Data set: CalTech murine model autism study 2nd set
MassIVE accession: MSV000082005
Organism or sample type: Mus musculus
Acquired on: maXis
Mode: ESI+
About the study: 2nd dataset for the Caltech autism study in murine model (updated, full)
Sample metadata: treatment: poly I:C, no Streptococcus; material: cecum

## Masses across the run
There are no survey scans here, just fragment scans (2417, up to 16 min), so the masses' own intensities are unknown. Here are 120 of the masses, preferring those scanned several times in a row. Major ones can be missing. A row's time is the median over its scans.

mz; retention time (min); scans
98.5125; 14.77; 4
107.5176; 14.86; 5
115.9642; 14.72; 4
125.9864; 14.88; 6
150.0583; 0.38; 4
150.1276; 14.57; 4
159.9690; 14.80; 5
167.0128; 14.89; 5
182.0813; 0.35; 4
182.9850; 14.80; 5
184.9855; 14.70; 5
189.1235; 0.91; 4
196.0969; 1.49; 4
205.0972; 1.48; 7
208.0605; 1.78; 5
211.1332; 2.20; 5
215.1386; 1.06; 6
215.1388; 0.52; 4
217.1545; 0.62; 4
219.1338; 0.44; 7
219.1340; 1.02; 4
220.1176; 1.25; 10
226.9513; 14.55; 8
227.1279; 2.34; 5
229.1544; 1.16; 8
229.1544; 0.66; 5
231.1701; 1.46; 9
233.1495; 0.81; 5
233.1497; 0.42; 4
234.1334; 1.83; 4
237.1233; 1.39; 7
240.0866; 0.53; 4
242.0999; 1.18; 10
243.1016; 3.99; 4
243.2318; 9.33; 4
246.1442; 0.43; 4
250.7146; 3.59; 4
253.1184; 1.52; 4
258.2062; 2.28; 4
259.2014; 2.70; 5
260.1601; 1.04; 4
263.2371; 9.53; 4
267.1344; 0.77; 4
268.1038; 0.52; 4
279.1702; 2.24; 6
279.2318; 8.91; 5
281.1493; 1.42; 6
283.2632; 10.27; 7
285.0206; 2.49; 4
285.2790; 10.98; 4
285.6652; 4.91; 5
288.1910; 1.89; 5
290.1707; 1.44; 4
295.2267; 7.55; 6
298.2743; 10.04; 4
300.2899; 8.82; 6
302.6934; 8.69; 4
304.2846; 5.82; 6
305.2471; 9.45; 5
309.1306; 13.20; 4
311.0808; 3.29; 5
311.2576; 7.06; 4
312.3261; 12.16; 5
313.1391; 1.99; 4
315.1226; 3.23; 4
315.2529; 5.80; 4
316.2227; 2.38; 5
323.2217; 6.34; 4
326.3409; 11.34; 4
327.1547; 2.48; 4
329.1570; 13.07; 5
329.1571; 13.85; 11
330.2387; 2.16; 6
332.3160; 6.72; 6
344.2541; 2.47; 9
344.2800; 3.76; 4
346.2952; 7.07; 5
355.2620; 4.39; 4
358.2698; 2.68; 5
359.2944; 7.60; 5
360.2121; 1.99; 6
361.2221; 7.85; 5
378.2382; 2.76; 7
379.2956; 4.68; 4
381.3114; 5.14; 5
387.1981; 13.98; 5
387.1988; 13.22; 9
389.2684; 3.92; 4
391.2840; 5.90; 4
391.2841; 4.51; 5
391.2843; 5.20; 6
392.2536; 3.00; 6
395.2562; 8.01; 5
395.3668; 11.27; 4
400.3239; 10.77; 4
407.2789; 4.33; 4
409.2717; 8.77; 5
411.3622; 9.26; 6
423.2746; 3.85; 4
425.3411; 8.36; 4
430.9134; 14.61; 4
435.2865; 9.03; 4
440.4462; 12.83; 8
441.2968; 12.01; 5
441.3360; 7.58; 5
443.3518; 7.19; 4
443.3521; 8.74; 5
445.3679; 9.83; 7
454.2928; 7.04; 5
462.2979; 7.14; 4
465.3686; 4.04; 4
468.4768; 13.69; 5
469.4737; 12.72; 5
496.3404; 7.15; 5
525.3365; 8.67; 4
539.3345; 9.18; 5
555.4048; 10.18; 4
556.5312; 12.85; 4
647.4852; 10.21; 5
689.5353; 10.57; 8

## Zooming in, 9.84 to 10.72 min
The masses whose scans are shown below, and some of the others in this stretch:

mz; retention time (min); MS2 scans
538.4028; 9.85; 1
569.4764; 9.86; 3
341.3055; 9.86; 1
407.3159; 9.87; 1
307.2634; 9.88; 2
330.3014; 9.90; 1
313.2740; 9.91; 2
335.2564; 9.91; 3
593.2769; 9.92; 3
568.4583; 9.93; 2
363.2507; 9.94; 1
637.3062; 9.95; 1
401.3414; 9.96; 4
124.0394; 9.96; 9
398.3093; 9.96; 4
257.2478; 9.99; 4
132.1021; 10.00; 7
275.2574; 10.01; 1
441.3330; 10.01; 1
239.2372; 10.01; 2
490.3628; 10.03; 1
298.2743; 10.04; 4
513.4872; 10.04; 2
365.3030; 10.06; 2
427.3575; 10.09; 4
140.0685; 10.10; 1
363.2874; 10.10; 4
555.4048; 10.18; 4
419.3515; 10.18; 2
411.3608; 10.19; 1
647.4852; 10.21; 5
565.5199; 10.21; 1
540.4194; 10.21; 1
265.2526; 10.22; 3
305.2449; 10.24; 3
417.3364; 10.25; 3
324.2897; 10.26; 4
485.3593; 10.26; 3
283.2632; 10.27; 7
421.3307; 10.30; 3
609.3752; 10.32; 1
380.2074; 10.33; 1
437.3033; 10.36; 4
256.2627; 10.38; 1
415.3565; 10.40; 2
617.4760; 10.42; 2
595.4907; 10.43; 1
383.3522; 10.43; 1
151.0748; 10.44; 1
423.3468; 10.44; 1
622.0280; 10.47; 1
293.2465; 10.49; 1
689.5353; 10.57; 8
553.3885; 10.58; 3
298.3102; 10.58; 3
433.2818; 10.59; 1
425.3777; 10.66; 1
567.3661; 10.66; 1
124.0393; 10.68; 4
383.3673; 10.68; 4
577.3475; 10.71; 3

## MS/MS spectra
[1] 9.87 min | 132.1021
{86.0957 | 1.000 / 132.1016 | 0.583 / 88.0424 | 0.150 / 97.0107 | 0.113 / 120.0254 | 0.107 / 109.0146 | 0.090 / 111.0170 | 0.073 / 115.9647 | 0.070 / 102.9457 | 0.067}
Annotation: [M+H]+ of C6H13NO2; a weak lead is Leucine, CC(C)CC(N)C(=O)O or something close to it. A better scan would help confirm this.
Fragment ions:
132.1016 = C6H14NO2+ (precursor)
86.0957 = C5H12N+

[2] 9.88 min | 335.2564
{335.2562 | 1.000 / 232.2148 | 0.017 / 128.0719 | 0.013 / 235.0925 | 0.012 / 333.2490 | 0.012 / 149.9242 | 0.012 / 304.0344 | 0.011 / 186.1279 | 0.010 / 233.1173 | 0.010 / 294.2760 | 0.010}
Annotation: Ion formula probably C19H36NaO3+. This ion alone may not settle the call.

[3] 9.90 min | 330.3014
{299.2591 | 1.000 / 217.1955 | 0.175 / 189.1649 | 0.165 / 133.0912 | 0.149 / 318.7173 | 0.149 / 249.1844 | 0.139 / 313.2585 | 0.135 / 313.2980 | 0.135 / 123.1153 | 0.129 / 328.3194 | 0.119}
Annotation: Mass differences fit CH5N to 299.2591. Formula: undetermined. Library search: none.

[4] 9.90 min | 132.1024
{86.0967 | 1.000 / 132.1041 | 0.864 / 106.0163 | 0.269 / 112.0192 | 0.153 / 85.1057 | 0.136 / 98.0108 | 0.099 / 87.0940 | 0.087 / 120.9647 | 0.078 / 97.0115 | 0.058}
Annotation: Mass differences fit CH2O2 to 86.0967. By mass alone: 86.0967 C5H12N+. Often a marker: 86.0967 (leucine or isoleucine immonium); isomers are possible. Formula: undetermined. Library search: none.

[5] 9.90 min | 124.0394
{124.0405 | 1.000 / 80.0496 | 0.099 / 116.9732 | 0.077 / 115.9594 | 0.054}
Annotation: The ion is C6H6NO2+. A better scan would help confirm this.

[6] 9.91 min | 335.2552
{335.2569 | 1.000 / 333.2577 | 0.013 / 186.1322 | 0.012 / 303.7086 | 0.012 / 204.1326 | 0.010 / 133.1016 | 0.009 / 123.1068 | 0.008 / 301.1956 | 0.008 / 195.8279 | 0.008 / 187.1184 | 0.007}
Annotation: The ion is C19H36NaO3+. This ion alone may not settle the call.

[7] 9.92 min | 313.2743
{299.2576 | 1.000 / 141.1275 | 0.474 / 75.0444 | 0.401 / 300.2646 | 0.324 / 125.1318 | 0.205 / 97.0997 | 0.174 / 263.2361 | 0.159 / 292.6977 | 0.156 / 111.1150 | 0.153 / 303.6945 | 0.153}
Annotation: Ion formula probably C19H37O3+.
Fragment ions:
299.2576 = C18H35O3+
263.2361 = C18H31O+
141.1275 = C9H17O+
125.1318 = C9H17+
75.0444 = C3H7O2+

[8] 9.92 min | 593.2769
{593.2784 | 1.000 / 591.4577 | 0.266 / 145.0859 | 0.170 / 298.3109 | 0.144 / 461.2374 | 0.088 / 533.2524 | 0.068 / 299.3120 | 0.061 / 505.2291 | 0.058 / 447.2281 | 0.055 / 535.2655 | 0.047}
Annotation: Ion formula probably C35H37N4O5+. A better scan would help confirm this.

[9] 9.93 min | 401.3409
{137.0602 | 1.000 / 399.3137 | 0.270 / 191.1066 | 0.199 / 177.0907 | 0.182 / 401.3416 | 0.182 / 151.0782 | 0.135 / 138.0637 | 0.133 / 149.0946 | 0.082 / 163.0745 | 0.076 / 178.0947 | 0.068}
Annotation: Ion C27H45O2+, likely [M+H]+ of C27H44O2; structure open. A better scan would help confirm this.
Possible structures for C27H44O2 [M+H]+ (probability):
2,8-dimethyl-2-(4,8,12-trimethyltridecyl)chromen-6-ol, Cc1cc(O)cc2c1OC(C)(CCCC(C)CCCC(C)CCCC(C)C)C=C2 6%
CC(=CCCC(C)CCCC1(C)CCc2cc(O)cc(C)c2O1)CCCC(C)C 4%
none of these 90%
Fragment ions:
401.3416 = C27H45O2+ (precursor)
191.1066 = C12H15O2+
177.0907 = C11H13O2+
163.0745 = C10H11O2+
137.0602 = C8H9O2+

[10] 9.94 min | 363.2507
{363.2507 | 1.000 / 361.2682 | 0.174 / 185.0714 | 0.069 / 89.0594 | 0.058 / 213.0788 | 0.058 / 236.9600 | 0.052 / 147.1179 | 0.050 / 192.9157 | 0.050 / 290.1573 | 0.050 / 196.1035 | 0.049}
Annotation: By mass alone: 89.0594 C4H9O2+. Often a marker: 89.0594 (polyethylene glycol unit); isomers are possible. Formula: undetermined. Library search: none.

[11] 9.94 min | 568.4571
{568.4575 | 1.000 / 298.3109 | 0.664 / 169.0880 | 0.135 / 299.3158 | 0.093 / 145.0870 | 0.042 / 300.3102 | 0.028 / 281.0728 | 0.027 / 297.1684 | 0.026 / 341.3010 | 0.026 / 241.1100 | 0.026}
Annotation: Ion formula probably C33H62NO6+.
Fragment ions:
568.4575 = C33H62NO6+ (precursor)
298.3109 = C19H40NO+
169.0880 = C12H11N+•

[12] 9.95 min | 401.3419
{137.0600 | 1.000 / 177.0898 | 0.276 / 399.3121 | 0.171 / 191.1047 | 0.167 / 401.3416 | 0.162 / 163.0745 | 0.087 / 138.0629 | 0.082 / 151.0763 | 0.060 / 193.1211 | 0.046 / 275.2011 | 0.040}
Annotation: The ion is C27H45O2+. A better scan would help confirm this.
Possible structures for C27H44O2 [M+H]+ (probability):
2,8-dimethyl-2-(4,8,12-trimethyltridecyl)chromen-6-ol, Cc1cc(O)cc2c1OC(C)(CCCC(C)CCCC(C)CCCC(C)C)C=C2 17%
CC(=CCCC(C)CCCC1(C)CCc2cc(O)cc(C)c2O1)CCCC(C)C 6%
CC(C)=CCCC(C)CCCC(C)CCCC1(C)CCc2cc(O)cc(C)c2O1 4%
CC(=CCCC1(C)CCc2cc(O)cc(C)c2O1)CCCC(C)CCCC(C)C 4%
none of these 69%
Fragment ions:
401.3416 = C27H45O2+ (precursor)
163.0745 = C10H11O2+
151.0763 = C9H11O2+
137.0600 = C8H9O2+

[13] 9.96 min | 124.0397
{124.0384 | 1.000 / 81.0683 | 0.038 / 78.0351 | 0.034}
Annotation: Ion formula probably C6H6NO2+. A better scan would help confirm this.

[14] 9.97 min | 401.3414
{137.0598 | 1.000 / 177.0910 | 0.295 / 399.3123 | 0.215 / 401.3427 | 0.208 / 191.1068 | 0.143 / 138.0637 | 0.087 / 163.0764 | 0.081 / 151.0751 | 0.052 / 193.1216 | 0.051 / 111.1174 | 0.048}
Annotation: The ion is C27H45O2+.
Fragment ions:
401.3427 = C27H45O2+ (precursor)
193.1216 = C12H17O2+
191.1068 = C12H15O2+
177.0910 = C11H13O2+
151.0751 = C9H11O2+
137.0598 = C8H9O2+
111.1174 = C8H15+

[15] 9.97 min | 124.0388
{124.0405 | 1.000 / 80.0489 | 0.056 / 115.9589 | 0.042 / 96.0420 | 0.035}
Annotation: The ion is C6H6NO2+. A better scan would help confirm this.

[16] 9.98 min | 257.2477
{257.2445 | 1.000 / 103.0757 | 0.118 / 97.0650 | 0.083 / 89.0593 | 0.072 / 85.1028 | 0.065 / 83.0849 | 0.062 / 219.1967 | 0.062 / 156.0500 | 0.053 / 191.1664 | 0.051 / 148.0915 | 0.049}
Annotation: By mass alone: 103.0757 C5H11O2+, 89.0593 C4H9O2+, 83.0849 C6H11+. Often a marker: 89.0593 (polyethylene glycol unit); isomers are possible. Candidate ion formulas, none certain: C16H33O2+, score 0.29. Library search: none.

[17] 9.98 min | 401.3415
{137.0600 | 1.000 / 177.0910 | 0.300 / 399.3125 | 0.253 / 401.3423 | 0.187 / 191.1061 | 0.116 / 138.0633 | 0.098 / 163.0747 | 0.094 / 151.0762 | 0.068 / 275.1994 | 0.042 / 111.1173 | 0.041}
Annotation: The ion is C27H45O2+. Class: Prenol lipids.
Fragment ions:
401.3423 = C27H45O2+ (precursor)
191.1061 = C12H15O2+
177.0910 = C11H13O2+
163.0747 = C10H11O2+
151.0762 = C9H11O2+
137.0600 = C8H9O2+
111.1173 = C8H15+

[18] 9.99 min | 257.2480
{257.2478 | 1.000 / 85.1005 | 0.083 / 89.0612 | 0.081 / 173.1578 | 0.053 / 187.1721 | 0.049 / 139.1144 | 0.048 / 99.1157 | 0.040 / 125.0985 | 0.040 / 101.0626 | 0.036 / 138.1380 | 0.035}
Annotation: Ion formula probably C16H33O2+. May be an in-source fragment.

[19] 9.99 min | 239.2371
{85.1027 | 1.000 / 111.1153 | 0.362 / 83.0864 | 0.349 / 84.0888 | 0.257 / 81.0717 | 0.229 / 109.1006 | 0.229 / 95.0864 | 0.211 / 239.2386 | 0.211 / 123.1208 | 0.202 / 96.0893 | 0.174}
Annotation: Ion formula probably C16H31O+. Much of the strong signal is not assigned to this ion.

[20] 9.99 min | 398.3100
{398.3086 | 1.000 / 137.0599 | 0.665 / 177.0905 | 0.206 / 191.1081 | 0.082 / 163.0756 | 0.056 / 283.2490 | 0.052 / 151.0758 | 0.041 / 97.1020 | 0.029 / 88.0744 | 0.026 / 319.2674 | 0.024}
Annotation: By mass alone: 151.0758 C9H11O2+, 137.0599 C8H9O2+. Formula: undetermined. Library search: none.

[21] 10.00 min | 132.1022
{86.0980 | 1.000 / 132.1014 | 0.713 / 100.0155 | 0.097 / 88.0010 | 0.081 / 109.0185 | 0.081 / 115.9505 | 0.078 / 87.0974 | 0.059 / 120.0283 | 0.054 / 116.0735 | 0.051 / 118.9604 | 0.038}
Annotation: Ion formula probably C6H14NO2+. A better scan would help confirm this.

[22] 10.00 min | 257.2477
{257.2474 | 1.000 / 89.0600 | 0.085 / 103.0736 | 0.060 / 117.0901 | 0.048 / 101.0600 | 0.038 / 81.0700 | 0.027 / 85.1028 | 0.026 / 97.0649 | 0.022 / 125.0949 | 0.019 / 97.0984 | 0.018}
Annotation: The ion is C16H33O2+. May be an in-source fragment.
Fragment ions:
257.2474 = C16H33O2+ (precursor)
117.0901 = C6H13O2+
101.0600 = C5H9O2+
97.0649 = C6H9O+
81.0700 = C6H9+

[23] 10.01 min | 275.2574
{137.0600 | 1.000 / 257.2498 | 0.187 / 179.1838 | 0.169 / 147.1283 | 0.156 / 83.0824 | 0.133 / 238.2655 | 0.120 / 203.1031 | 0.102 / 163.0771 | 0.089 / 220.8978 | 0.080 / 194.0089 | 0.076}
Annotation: Candidate ion formulas, none certain: C16H35O3+, score 0.44. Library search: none.

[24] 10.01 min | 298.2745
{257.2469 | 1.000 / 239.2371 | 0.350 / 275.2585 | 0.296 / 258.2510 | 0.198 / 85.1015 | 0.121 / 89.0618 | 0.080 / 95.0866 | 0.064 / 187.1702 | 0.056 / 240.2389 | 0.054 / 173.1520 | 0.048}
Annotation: The ion is C18H36NO2+. A better scan would help confirm this.
Fragment ions:
257.2469 = C16H33O2+
239.2371 = C16H31O+
187.1702 = C11H23O2+
85.1015 = C6H13+

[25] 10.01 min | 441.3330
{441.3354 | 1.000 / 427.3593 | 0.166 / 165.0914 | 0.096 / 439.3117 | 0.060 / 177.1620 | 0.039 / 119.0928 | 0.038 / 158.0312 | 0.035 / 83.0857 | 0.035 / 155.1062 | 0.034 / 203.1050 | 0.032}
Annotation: By mass alone: 165.0914 C10H13O2+, 83.0857 C6H11+. Formula: undetermined. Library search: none.

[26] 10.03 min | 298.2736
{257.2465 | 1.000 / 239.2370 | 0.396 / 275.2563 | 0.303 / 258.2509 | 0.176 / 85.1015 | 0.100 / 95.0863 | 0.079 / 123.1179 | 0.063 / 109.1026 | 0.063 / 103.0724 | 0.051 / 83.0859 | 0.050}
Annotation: The ion is C18H36NO2+.

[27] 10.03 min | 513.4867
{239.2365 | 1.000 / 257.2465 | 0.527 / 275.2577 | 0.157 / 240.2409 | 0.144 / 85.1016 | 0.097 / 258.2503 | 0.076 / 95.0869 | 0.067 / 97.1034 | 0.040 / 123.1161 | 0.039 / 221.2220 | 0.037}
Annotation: The ion is C32H65O4+.
Fragment ions:
275.2577 = C16H35O3+
239.2365 = C16H31O+
85.1016 = C6H13+

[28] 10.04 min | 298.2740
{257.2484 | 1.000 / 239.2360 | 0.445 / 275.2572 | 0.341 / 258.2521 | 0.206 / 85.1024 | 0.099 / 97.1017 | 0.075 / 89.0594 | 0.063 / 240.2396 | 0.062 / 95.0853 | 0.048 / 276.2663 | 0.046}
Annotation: The ion is C18H36NO2+.
Fragment ions:
257.2484 = C16H33O2+
239.2360 = C16H31O+
97.1017 = C7H13+
95.0853 = C7H11+

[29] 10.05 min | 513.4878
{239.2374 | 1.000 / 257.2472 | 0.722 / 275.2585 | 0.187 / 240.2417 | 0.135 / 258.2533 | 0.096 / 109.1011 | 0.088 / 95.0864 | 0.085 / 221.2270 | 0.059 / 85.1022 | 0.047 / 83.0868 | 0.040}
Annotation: The ion is C32H65O4+.
Fragment ions:
275.2585 = C16H35O3+
257.2472 = C16H33O2+
239.2374 = C16H31O+
221.2270 = C16H29+
109.1011 = C8H13+
95.0864 = C7H11+
85.1022 = C6H13+

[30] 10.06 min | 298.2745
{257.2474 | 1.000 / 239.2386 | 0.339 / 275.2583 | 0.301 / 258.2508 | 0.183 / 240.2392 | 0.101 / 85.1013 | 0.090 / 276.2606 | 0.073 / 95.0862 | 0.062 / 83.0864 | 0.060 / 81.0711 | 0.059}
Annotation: The ion is C18H36NO2+. A better scan would help confirm this.
Fragment ions:
257.2474 = C16H33O2+
95.0862 = C7H11+
85.1013 = C6H13+
83.0864 = C6H11+

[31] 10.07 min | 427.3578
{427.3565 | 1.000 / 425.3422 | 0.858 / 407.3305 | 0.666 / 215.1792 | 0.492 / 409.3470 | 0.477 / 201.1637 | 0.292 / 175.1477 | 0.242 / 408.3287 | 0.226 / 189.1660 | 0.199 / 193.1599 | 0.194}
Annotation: Ion C29H47O2+, likely [M+H]+ of C29H46O2; structure open.

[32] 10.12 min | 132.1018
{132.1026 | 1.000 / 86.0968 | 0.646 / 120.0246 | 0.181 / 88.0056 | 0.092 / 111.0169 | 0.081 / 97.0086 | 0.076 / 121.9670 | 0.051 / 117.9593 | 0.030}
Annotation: Ion C6H14NO2+, likely [M+H]+ of C6H13NO2; structure open.
Possible structures for C6H13NO2 [M+H]+ (probability):
Leucine, CC(C)CC(N)C(=O)O 9%
Isoleucine, CCC(C)C(N)C(=O)O 4%
none of these 87%
Fragment ions:
132.1026 = C6H14NO2+ (precursor)
86.0968 = C5H12N+

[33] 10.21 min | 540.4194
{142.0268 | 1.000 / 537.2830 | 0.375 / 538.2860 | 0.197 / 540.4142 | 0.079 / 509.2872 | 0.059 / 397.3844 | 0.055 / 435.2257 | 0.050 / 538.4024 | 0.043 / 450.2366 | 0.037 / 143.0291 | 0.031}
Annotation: Tentatively CCC(CCC(C)C1CCC2C3CCC4CC(OP(=O)(O)OCCN)CCC4(C)C3CCC12C)C(C)C (C31H58NO4P, [M+H]+).
Possible structures for C31H58NO4P [M+H]+ (probability):
CCC(CCC(C)C1CCC2C3CCC4CC(OP(=O)(O)OCCN)CCC4(C)C3CCC12C)C(C)C 57%
none of these 43%
Fragment ions:
540.4142 = C31H59NO4P+ (precursor)
142.0268 = C2H9NO4P+

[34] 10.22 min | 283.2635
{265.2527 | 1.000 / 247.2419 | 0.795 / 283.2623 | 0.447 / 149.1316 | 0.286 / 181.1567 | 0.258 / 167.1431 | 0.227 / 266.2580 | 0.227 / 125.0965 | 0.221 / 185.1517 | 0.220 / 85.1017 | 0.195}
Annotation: The ion is C18H35O2+.
Fragment ions:
283.2623 = C18H35O2+ (precursor)
265.2527 = C18H33O+
247.2419 = C18H31+
167.1431 = C11H19O+
149.1316 = C11H17+
125.0965 = C8H13O+
85.1017 = C6H13+

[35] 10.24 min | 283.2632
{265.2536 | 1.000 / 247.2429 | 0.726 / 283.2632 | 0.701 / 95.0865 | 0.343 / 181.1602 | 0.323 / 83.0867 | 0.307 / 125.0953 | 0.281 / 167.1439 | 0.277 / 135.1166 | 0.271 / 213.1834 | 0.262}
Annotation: The ion is C18H35O2+.
Fragment ions:
283.2632 = C18H35O2+ (precursor)
265.2536 = C18H33O+
247.2429 = C18H31+
167.1439 = C11H19O+
135.1166 = C10H15+
125.0953 = C8H13O+
95.0865 = C7H11+

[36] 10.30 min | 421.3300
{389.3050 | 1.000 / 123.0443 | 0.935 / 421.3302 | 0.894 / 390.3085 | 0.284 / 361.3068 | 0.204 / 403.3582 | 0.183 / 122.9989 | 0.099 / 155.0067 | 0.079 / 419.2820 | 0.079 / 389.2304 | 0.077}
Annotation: Ion C26H45O4+, likely [M+H]+ of C26H44O4; structure open. A better scan would help confirm this.
Fragment ions:
421.3302 = C26H45O4+ (precursor)
389.3050 = C25H41O3+
123.0443 = C7H7O2+

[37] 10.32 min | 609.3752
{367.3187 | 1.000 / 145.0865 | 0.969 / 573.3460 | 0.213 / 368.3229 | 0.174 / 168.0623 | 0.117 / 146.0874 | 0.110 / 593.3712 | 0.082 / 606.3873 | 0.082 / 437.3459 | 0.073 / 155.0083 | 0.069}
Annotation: Ion formula probably C30H58O10P+.

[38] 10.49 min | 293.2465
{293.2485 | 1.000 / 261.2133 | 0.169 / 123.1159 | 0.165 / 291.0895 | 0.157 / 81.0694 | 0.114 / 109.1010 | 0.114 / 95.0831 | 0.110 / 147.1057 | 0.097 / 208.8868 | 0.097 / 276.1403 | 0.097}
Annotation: Ion formula probably C19H33O2+. A better scan would help confirm this.

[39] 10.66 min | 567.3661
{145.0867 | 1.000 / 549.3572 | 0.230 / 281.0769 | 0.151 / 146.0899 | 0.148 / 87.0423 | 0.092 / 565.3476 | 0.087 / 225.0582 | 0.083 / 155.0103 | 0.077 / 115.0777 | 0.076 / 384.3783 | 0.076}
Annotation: Ion formula probably C28H56O9P+. Class: Glycerophospholipids.
Fragment ions:
155.0103 = C3H8O5P+
145.0867 = C7H13O3+

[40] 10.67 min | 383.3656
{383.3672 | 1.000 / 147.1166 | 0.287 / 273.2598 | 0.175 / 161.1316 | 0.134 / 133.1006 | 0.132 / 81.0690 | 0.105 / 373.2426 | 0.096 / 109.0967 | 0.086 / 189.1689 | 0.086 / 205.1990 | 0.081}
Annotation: Ion formula probably C28H47+. A better scan would help confirm this.

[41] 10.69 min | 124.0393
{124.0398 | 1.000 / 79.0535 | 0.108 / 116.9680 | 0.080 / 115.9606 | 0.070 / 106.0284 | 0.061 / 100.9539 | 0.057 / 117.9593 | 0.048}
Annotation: Ion C6H6NO2+, likely [M+H]+ of C6H5NO2; structure open.

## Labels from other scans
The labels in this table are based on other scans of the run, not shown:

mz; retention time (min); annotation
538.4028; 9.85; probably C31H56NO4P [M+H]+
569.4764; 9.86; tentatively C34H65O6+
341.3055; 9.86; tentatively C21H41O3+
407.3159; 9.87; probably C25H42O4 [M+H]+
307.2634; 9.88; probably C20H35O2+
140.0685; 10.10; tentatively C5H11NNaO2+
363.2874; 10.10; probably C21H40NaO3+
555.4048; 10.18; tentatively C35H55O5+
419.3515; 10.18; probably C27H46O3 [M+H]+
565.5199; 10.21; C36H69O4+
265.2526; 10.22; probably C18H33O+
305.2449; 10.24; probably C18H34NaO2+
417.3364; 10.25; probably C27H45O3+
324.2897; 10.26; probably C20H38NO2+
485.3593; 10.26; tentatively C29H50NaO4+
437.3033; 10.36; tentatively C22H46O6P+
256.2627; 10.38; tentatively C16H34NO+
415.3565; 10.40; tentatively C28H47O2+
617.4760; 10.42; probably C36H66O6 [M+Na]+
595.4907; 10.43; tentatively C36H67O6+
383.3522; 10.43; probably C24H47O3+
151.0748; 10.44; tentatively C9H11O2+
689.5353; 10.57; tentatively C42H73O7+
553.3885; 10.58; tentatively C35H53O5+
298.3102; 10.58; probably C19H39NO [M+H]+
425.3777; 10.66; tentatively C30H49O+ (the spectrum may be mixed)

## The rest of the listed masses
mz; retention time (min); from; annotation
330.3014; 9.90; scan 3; unassigned
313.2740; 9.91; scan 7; tentatively C19H37O3+
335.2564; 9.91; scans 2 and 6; tentatively C19H36NaO3+
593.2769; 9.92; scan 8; tentatively C35H37N4O5+
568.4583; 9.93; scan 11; tentatively C33H62NO6+
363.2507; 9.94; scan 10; unassigned
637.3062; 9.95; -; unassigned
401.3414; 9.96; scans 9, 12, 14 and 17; probably C27H44O2 [M+H]+
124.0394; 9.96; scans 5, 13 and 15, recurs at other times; probably C6H6NO2+ (perhaps background, or a peak's tail)
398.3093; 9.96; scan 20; unassigned
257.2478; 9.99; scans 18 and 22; tentatively C16H33O2+
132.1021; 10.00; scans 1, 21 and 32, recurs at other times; tentatively Leucine or an isomer, C6H13NO2 [M+H]+ (perhaps background, or a peak's tail)
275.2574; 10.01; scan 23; unassigned
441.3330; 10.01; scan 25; unassigned
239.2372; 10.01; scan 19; tentatively C16H31O+ (the spectrum may be mixed)
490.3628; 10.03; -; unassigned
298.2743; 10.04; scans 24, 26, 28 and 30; probably C18H36NO2+
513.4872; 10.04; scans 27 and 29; C32H65O4+
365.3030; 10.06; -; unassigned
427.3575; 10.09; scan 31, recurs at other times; probably C29H46O2 [M+H]+ (perhaps background, or a peak's tail)
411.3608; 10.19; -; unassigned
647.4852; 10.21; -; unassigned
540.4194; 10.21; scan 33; tentatively CCC(CCC(C)C1CCC2C3CCC4CC(OP(=O)(O)OCCN)CCC4(C)C3CCC12C)C(C)C, C31H58NO4P [M+H]+
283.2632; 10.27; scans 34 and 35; C18H35O2+
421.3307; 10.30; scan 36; probably C26H44O4 [M+H]+
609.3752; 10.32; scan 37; tentatively C30H58O10P+
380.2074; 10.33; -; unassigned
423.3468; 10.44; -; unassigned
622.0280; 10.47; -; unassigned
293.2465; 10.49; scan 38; tentatively C19H33O2+
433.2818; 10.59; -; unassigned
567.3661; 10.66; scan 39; tentatively C28H56O9P+
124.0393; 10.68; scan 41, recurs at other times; probably C6H5NO2 [M+H]+ (perhaps background, or a peak's tail)
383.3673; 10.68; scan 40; tentatively C28H47+
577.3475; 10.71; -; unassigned